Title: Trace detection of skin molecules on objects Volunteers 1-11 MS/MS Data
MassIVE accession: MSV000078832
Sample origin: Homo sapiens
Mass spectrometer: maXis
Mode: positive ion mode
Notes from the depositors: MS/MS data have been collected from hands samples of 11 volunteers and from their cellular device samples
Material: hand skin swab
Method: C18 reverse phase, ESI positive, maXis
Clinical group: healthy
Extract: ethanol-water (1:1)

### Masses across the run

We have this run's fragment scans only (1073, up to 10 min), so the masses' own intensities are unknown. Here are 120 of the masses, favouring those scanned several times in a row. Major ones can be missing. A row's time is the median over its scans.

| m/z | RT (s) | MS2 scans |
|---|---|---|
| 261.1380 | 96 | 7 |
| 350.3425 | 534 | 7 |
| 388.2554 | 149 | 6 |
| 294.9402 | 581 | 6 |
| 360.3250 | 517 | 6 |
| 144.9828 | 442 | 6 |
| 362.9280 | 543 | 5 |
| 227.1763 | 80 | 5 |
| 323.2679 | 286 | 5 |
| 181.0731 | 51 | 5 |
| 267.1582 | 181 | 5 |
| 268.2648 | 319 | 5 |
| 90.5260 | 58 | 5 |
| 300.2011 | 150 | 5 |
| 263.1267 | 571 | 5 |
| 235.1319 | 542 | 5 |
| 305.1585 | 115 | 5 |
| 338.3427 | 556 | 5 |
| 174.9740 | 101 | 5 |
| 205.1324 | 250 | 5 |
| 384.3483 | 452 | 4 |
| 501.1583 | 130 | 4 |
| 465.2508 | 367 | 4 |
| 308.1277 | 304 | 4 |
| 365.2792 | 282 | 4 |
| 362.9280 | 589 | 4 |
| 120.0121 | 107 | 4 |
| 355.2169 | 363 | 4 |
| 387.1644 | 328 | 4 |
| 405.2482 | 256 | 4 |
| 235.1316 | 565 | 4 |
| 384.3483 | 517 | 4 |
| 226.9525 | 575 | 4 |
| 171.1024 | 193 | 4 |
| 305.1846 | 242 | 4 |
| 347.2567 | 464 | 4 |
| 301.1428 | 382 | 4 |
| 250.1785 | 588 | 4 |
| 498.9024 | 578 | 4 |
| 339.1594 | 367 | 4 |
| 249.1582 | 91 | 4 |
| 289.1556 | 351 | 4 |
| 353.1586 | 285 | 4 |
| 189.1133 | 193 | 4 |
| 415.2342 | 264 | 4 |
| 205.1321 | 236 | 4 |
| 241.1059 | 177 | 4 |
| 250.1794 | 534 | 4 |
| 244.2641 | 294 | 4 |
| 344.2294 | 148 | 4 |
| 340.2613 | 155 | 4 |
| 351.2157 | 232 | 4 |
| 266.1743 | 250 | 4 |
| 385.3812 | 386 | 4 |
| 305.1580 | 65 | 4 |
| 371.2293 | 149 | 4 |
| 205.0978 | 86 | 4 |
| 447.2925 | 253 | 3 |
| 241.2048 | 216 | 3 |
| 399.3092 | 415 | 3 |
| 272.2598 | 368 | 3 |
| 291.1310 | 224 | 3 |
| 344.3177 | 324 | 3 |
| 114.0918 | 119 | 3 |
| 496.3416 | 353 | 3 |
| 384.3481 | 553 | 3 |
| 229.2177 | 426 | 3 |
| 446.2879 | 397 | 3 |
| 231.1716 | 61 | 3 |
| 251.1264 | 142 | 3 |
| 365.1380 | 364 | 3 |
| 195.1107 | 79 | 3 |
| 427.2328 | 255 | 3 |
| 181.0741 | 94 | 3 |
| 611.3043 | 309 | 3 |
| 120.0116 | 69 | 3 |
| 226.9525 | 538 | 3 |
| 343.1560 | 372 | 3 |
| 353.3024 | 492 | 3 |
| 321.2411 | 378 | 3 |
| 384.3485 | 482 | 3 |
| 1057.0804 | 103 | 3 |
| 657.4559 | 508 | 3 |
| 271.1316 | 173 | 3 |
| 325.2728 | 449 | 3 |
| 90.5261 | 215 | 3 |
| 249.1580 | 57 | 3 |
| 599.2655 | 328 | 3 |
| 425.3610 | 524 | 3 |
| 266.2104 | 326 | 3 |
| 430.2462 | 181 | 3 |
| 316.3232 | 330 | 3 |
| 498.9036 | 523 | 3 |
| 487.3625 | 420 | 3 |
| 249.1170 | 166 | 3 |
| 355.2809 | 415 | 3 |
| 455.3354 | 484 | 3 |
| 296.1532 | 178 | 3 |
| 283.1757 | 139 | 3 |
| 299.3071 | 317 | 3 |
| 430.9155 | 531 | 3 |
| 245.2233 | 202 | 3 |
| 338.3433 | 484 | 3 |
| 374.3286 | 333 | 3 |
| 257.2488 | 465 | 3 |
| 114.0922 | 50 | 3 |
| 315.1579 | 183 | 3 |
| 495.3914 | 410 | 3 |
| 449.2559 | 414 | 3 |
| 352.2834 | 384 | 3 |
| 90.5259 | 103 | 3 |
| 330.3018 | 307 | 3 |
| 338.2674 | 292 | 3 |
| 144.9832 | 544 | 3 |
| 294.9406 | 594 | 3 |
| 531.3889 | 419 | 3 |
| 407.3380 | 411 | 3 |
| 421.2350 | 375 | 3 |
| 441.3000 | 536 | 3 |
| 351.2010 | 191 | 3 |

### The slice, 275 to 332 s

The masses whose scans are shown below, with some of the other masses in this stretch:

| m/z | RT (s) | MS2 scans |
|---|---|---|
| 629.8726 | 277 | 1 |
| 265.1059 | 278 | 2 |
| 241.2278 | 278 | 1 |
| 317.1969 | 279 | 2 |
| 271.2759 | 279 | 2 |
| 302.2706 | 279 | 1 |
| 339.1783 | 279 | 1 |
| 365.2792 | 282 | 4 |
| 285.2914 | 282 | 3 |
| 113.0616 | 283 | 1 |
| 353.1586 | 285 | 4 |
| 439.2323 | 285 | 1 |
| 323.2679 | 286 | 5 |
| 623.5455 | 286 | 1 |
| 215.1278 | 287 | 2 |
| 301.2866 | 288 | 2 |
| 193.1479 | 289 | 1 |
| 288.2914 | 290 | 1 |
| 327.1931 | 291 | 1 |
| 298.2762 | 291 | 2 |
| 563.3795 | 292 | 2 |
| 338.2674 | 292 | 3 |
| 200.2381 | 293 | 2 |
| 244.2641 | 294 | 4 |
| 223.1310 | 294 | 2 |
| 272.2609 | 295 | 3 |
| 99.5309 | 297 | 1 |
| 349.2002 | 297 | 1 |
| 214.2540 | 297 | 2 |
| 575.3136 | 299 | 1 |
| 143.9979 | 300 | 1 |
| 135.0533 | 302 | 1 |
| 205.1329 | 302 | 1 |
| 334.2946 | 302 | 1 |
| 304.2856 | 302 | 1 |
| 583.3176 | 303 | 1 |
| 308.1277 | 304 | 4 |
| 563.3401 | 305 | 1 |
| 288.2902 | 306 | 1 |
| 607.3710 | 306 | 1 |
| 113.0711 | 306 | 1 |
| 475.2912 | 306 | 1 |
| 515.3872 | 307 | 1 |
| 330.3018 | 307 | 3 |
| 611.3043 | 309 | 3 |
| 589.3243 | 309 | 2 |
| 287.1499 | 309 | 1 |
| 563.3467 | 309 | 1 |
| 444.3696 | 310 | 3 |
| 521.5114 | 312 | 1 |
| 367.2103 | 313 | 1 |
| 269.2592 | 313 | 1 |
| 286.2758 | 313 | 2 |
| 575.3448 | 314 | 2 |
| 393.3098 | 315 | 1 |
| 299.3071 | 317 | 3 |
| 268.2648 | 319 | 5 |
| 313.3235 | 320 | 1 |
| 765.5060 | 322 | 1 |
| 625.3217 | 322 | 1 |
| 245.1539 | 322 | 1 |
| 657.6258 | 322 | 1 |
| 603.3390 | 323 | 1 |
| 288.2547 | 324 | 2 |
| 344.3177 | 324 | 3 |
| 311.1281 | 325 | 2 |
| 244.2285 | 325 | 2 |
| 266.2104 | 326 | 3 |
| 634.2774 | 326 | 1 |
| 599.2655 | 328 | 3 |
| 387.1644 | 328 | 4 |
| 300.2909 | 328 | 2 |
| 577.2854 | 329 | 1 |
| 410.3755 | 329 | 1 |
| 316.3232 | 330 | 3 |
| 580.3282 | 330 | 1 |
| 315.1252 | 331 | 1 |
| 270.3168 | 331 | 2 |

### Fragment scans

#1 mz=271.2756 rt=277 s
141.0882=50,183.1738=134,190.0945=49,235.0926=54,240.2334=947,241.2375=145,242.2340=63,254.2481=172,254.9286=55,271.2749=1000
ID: [M+H]+ of C16H34N2O; probably putrescine-C12:0, CCCCCCCCCCCC(=O)NCCCCN or a near isomer. Confidence 0.74.
Fragment ions:
183.1738 C12H23O+ loss of C4H12N2
240.2334 C15H30NO+ loss of CH5N
254.2481 C16H32NO+ loss of NH3
271.2749 precursor

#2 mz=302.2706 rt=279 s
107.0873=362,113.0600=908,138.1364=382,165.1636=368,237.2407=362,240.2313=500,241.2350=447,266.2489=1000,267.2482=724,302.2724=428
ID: Not annotated.

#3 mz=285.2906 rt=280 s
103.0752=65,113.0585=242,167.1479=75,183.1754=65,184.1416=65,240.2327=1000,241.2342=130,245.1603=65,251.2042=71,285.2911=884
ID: Ion C17H37N2O+, likely [M+H]+ of C17H36N2O; structure open. This scan alone may not settle the call. Confidence 0.76.
Possible structures for C17H36N2O [M+H]+ (probability):
N-[3-(Dimethylamino)propyl]dodecanamide, CCCCCCCCCCCC(=O)NCCCN(C)C 0.09
N-[2-(dimethylamino)ethyl]tridecanamide, CCCCCCCCCCCCC(=O)NCCN(C)C 0.07
N-[3-(ethylamino)propyl]dodecanamide, CCCCCCCCCCCC(=O)NCCCNCC 0.04
not listed 0.80
Fragment ions:
183.1754 C12H23O+ loss of C5H14N2
240.2327 C15H30NO+ loss of C2H7N
285.2911 precursor

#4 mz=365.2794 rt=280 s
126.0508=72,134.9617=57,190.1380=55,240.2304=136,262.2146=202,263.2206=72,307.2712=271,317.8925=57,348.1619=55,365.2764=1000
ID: Tentatively Lauramidopropyl betaine, CCCCCCCCCCCC(=O)NCCC[N+](C)(C)CC(=O)[O-] or a related isomer (C19H38N2O3, [M+Na]+).

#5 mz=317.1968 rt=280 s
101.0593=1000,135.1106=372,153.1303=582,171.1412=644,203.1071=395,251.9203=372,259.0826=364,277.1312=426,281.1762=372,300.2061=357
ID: No confident match or formula.

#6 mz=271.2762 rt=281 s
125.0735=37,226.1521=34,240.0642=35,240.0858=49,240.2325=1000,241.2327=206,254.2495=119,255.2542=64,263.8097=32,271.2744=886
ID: Ion C16H35N2O+, likely [M+H]+ of C16H34N2O; structure open. This scan alone may not settle the call. Confidence 0.88.
Fragment ions:
240.2325 C15H30NO+ loss of CH5N
254.2495 C16H32NO+ loss of NH3
271.2744 precursor

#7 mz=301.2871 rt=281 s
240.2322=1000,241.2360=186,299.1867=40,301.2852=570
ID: Ion C17H37N2O2+, likely [M+H]+ of C17H36N2O2; structure open. This scan alone may not settle the call. Confidence 0.82.
Possible structures (probability):
lauramidopropyl dimethylamine oxide, CCCCCCCCCCCC(=O)NCCC[N+](C)(C)[O-] as [M+H]+ 0.24
N-[3-(2-hydroxyethylamino)propyl]dodecanamide, CCCCCCCCCCCC(=O)NCCCNCCO as [M+H]+ 0.05
3-(dodecanoylamino)propyl-hydroxy-dimethylazanium, CCCCCCCCCCCC(=O)NCCC[N+](C)(C)O as [M]+ 0.05
N-[2-(2-hydroxyethylamino)ethyl]tridecanamide, CCCCCCCCCCCCC(=O)NCCNCCO as [M+H]+ 0.04
N-[3-(2-aminoethoxy)propyl]dodecanamide, CCCCCCCCCCCC(=O)NCCCOCCN as [M+H]+ 0.04
not listed 0.58
Fragment ions:
240.2322 C15H30NO+ loss of C2H7NO
301.2852 precursor

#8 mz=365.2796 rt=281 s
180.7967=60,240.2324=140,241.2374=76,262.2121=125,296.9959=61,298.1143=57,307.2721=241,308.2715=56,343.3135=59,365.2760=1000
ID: Ion formula probably C19H38N2NaO3+. This scan alone may not settle the call.

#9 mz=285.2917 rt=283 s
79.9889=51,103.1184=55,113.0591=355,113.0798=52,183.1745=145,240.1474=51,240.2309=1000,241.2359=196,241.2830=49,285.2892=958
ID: Ion C17H37N2O+, likely [M+H]+ of C17H36N2O; structure open. Confidence 0.83.
Possible structures for C17H36N2O [M+H]+ (probability):
N-[3-(Dimethylamino)propyl]dodecanamide, CCCCCCCCCCCC(=O)NCCCN(C)C 0.13
N-[2-(dimethylamino)ethyl]tridecanamide, CCCCCCCCCCCCC(=O)NCCN(C)C 0.10
N-[3-(ethylamino)propyl]dodecanamide, CCCCCCCCCCCC(=O)NCCCNCC 0.06
not listed 0.71
Fragment ions:
183.1745 C12H23O+ loss of C5H14N2
240.2309 C15H30NO+ loss of C2H7N
285.2892 precursor

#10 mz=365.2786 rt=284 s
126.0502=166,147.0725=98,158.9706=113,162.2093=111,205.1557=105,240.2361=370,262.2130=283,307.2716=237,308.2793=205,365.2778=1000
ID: Ion formula probably C19H38N2NaO3+. This scan alone may not settle the call.

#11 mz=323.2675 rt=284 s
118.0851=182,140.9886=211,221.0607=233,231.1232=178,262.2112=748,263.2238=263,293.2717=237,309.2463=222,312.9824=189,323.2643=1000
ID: Comes out with scan 7, and the two masses fit one molecule, C17H36N2O2, as [M+H]+ there and [M+Na]+ here. The ion is then C17H36N2NaO2+.

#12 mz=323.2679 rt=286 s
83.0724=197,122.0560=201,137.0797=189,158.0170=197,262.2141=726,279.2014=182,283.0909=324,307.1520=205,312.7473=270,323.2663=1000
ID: Comes out with scan 7, and together they fit one molecule, C17H36N2O2, as [M+H]+ there and [M+Na]+ here. That would make the ion C17H36N2NaO2+.

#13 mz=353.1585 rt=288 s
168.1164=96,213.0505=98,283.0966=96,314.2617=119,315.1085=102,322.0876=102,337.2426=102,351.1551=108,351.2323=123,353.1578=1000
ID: Unassigned.

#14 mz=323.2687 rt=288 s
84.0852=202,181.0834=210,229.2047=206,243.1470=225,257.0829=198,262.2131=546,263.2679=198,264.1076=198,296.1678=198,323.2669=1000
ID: Comes out with scan 7, and together they fit one molecule, C17H36N2O2, as [M+H]+ there and [M+Na]+ here. The ion is then C17H36N2NaO2+.

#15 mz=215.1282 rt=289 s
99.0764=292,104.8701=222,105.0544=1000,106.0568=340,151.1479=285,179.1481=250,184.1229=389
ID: Low-mass fragments fit 105.0544 C4H9O3+.

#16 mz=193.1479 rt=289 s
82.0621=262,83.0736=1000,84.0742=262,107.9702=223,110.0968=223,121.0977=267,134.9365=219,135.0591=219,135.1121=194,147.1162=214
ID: No confident match or formula.

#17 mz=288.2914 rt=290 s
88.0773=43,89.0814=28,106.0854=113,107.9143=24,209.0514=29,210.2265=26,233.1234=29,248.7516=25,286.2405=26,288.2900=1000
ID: Ion formula probably C17H38NO2+.

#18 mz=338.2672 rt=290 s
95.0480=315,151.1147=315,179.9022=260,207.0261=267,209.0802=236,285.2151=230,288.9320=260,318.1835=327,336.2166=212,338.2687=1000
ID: Ion formula probably C18H37NNaO3+. Another ion of the same compound would help confirm this.

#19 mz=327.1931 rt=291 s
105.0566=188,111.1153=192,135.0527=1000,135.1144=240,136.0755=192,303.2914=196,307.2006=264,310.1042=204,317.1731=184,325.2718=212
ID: Unassigned.

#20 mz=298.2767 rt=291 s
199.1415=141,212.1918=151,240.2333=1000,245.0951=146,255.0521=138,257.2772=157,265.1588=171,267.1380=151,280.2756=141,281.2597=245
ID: Composition C18H36NO2+; not identified further. Much of the strong signal is not assigned to this ion.

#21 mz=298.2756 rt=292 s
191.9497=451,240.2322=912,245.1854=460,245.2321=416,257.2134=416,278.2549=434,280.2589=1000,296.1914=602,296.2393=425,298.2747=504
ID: Ion formula probably C18H36NO2+. Much of the strong signal is not assigned to this ion.

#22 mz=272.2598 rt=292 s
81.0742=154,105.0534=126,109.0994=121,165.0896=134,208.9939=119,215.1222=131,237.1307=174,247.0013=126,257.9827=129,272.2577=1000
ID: Ion formula probably C16H34NO2+. Much of the strong signal is not assigned to this ion.

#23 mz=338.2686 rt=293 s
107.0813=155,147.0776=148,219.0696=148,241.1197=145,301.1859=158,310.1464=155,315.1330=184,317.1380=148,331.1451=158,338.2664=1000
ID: Ion formula probably C18H37NNaO3+. Another ion of the same compound would help confirm this.

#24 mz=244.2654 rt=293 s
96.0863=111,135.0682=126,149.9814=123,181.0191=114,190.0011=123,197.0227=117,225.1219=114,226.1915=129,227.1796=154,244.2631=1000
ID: Ion formula probably C15H34NO+.

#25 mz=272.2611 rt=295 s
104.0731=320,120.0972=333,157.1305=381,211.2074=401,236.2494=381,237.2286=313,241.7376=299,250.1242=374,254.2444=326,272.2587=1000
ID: Composition C16H34NO2+; not identified further. Much of the strong signal is not assigned to this ion.

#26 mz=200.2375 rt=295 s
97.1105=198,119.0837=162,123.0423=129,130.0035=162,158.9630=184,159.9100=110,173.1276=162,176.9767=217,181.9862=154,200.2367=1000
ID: Ion formula probably C13H30N+. This scan alone may not settle the call.

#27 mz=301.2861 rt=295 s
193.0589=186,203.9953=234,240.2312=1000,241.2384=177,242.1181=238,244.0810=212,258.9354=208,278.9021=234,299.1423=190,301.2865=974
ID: Ion formula probably C17H37N2O2+. This scan alone may not settle the call. Much of the strong signal is not assigned to this ion.

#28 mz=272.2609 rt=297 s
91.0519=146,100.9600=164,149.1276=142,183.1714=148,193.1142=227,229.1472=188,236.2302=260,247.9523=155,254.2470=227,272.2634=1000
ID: Losses from the precursor: H2O to 254.2470.

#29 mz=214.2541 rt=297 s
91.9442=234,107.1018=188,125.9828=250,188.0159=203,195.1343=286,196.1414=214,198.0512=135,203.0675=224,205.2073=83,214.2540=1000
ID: Ion formula probably C14H32N+. Much of the strong signal is not assigned to this ion.

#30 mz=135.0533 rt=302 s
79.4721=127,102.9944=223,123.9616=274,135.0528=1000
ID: Ion formula probably C5H8N2NaO+. Another ion of the same compound would help confirm this.

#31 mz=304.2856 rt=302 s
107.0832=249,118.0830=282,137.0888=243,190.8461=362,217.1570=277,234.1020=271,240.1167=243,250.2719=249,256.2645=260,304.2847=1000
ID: Ion formula probably C17H38NO3+. This scan alone may not settle the call. Much of the strong signal is not assigned to this ion.

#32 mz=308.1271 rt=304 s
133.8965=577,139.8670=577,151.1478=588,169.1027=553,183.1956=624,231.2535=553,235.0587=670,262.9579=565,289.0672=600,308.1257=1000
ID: Low-mass fragments fit 151.1478 C11H19+.

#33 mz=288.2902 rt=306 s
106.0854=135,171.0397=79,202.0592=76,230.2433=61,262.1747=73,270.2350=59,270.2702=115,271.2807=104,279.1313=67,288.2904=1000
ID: Ion formula probably C17H38NO2+. This scan alone may not settle the call.

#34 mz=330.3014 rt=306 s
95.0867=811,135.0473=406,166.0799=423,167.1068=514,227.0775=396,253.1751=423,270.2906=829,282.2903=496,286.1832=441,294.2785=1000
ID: Ion formula probably C19H40NO3+. This scan alone may not settle the call.

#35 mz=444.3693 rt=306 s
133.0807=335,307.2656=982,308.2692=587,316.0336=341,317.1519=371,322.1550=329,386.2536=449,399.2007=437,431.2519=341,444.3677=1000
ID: No annotation.

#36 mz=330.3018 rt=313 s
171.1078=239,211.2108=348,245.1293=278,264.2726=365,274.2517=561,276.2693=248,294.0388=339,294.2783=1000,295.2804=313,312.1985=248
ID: Ion formula probably C19H40NO3+. Much of the strong signal is not assigned to this ion.

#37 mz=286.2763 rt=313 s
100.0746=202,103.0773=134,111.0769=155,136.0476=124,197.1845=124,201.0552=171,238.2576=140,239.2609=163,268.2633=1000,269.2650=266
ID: Ion C17H36NO2+, likely [M+H]+ of C17H35NO2; structure open.

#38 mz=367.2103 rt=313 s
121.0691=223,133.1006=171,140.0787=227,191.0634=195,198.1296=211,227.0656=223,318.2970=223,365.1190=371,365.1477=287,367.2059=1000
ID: Low-mass fragments fit 133.1006 C10H13+.

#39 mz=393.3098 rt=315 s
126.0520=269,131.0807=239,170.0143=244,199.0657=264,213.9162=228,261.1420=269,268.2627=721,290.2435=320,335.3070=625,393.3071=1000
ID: Ion formula probably C21H42N2NaO3+. This scan alone may not settle the call.

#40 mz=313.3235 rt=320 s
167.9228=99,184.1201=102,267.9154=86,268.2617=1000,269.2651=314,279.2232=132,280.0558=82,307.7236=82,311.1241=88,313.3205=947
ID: Ion formula probably C19H41N2O+. Confidence 0.69.
Fragment ions:
268.2617 C17H34NO+ loss of C2H7N
313.3205 precursor

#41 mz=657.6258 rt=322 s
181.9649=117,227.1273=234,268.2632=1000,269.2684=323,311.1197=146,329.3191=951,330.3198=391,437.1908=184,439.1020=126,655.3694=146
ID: The ion at 329.3191 would be the monomer if this is a proton-bound dimer.

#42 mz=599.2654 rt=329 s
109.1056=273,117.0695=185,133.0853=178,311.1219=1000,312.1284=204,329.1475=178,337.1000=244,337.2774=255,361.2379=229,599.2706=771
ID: Low-mass fragments fit 117.0695 C9H9+.

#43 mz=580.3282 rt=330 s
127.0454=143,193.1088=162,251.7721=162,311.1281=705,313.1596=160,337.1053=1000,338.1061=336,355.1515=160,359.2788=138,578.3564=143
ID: Formula candidates: C27H51NO10P+ 0.15.

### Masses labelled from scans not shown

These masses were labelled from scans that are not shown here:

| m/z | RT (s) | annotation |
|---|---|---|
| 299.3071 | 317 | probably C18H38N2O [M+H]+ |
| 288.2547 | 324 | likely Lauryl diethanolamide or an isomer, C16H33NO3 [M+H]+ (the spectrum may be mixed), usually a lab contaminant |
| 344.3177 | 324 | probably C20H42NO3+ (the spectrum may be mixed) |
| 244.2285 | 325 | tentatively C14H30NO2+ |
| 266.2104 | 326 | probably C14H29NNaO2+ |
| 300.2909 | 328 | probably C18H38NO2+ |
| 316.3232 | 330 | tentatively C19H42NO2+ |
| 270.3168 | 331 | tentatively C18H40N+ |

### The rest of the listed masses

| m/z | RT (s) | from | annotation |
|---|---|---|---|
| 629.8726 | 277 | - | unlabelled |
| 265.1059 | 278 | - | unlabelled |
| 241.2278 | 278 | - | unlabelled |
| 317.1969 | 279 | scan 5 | unlabelled |
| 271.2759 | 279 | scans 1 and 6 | likely putrescine-C12:0 or an isomer, C16H34N2O [M+H]+ |
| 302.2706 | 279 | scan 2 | unlabelled |
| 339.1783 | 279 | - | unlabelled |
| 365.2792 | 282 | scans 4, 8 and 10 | tentatively Lauramidopropyl betaine or an isomer, C19H38N2O3 [M+Na]+, usually a lab contaminant |
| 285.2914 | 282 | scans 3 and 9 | probably C17H36N2O [M+H]+ |
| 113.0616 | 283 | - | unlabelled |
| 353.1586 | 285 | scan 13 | unlabelled |
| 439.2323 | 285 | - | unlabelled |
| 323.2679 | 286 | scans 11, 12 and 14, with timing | probably [M+Na]+ of the molecule that gives 301.2866 (C17H36N2O2) |
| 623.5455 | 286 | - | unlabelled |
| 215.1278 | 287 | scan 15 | unlabelled |
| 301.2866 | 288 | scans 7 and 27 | probably C17H36N2O2 [M+H]+ |
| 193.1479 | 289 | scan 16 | unlabelled |
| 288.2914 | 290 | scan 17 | tentatively C17H38NO2+ |
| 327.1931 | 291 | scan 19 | unlabelled |
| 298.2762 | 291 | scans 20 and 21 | probably C18H36NO2+ (the spectrum may be mixed) |
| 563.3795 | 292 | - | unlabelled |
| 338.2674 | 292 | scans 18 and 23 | tentatively C18H37NNaO3+ |
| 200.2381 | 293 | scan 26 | tentatively C13H30N+ |
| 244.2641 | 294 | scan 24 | tentatively C15H34NO+ |
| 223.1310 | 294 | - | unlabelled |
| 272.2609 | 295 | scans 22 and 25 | tentatively C16H34NO2+ (the spectrum may be mixed) |
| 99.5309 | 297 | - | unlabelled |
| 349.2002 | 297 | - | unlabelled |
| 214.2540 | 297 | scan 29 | tentatively C14H32N+ (the spectrum may be mixed) |
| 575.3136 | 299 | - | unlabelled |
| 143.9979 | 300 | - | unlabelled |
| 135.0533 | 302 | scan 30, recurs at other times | tentatively C5H8N2NaO+ (perhaps background, or a peak's tail) |
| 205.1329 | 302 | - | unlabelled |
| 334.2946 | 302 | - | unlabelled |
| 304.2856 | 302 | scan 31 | tentatively C17H38NO3+ (the spectrum may be mixed) |
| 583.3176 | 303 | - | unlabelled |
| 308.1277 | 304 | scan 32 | unlabelled |
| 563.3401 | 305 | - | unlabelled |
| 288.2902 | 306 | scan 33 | tentatively C17H38NO2+ |
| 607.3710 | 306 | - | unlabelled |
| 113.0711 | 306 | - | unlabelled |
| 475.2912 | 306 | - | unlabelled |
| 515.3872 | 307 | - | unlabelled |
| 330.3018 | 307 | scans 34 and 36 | tentatively C19H40NO3+ |
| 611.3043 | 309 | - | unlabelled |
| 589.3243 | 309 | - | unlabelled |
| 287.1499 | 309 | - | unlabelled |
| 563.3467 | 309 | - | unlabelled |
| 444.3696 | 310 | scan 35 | unlabelled |
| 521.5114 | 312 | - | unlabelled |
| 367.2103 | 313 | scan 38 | unlabelled |
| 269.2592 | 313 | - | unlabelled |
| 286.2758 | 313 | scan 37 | probably C17H35NO2 [M+H]+ |
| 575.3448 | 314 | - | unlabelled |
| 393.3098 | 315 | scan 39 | tentatively C21H42N2NaO3+ |
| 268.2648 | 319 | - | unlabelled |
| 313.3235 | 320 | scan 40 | tentatively C19H41N2O+ |
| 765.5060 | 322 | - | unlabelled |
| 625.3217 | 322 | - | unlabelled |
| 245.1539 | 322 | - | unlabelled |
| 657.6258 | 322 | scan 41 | unlabelled |
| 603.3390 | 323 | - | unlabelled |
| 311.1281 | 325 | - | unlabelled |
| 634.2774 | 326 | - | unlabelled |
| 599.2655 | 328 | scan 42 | unlabelled |
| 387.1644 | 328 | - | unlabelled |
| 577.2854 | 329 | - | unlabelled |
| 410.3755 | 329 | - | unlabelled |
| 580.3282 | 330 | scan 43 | unlabelled |
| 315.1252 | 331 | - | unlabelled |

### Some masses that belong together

- At 288 s, 2 masses probably come from one molecule, C17H36N2O2: 301.2866 [M+H]+ and 323.2679 [M+Na]+.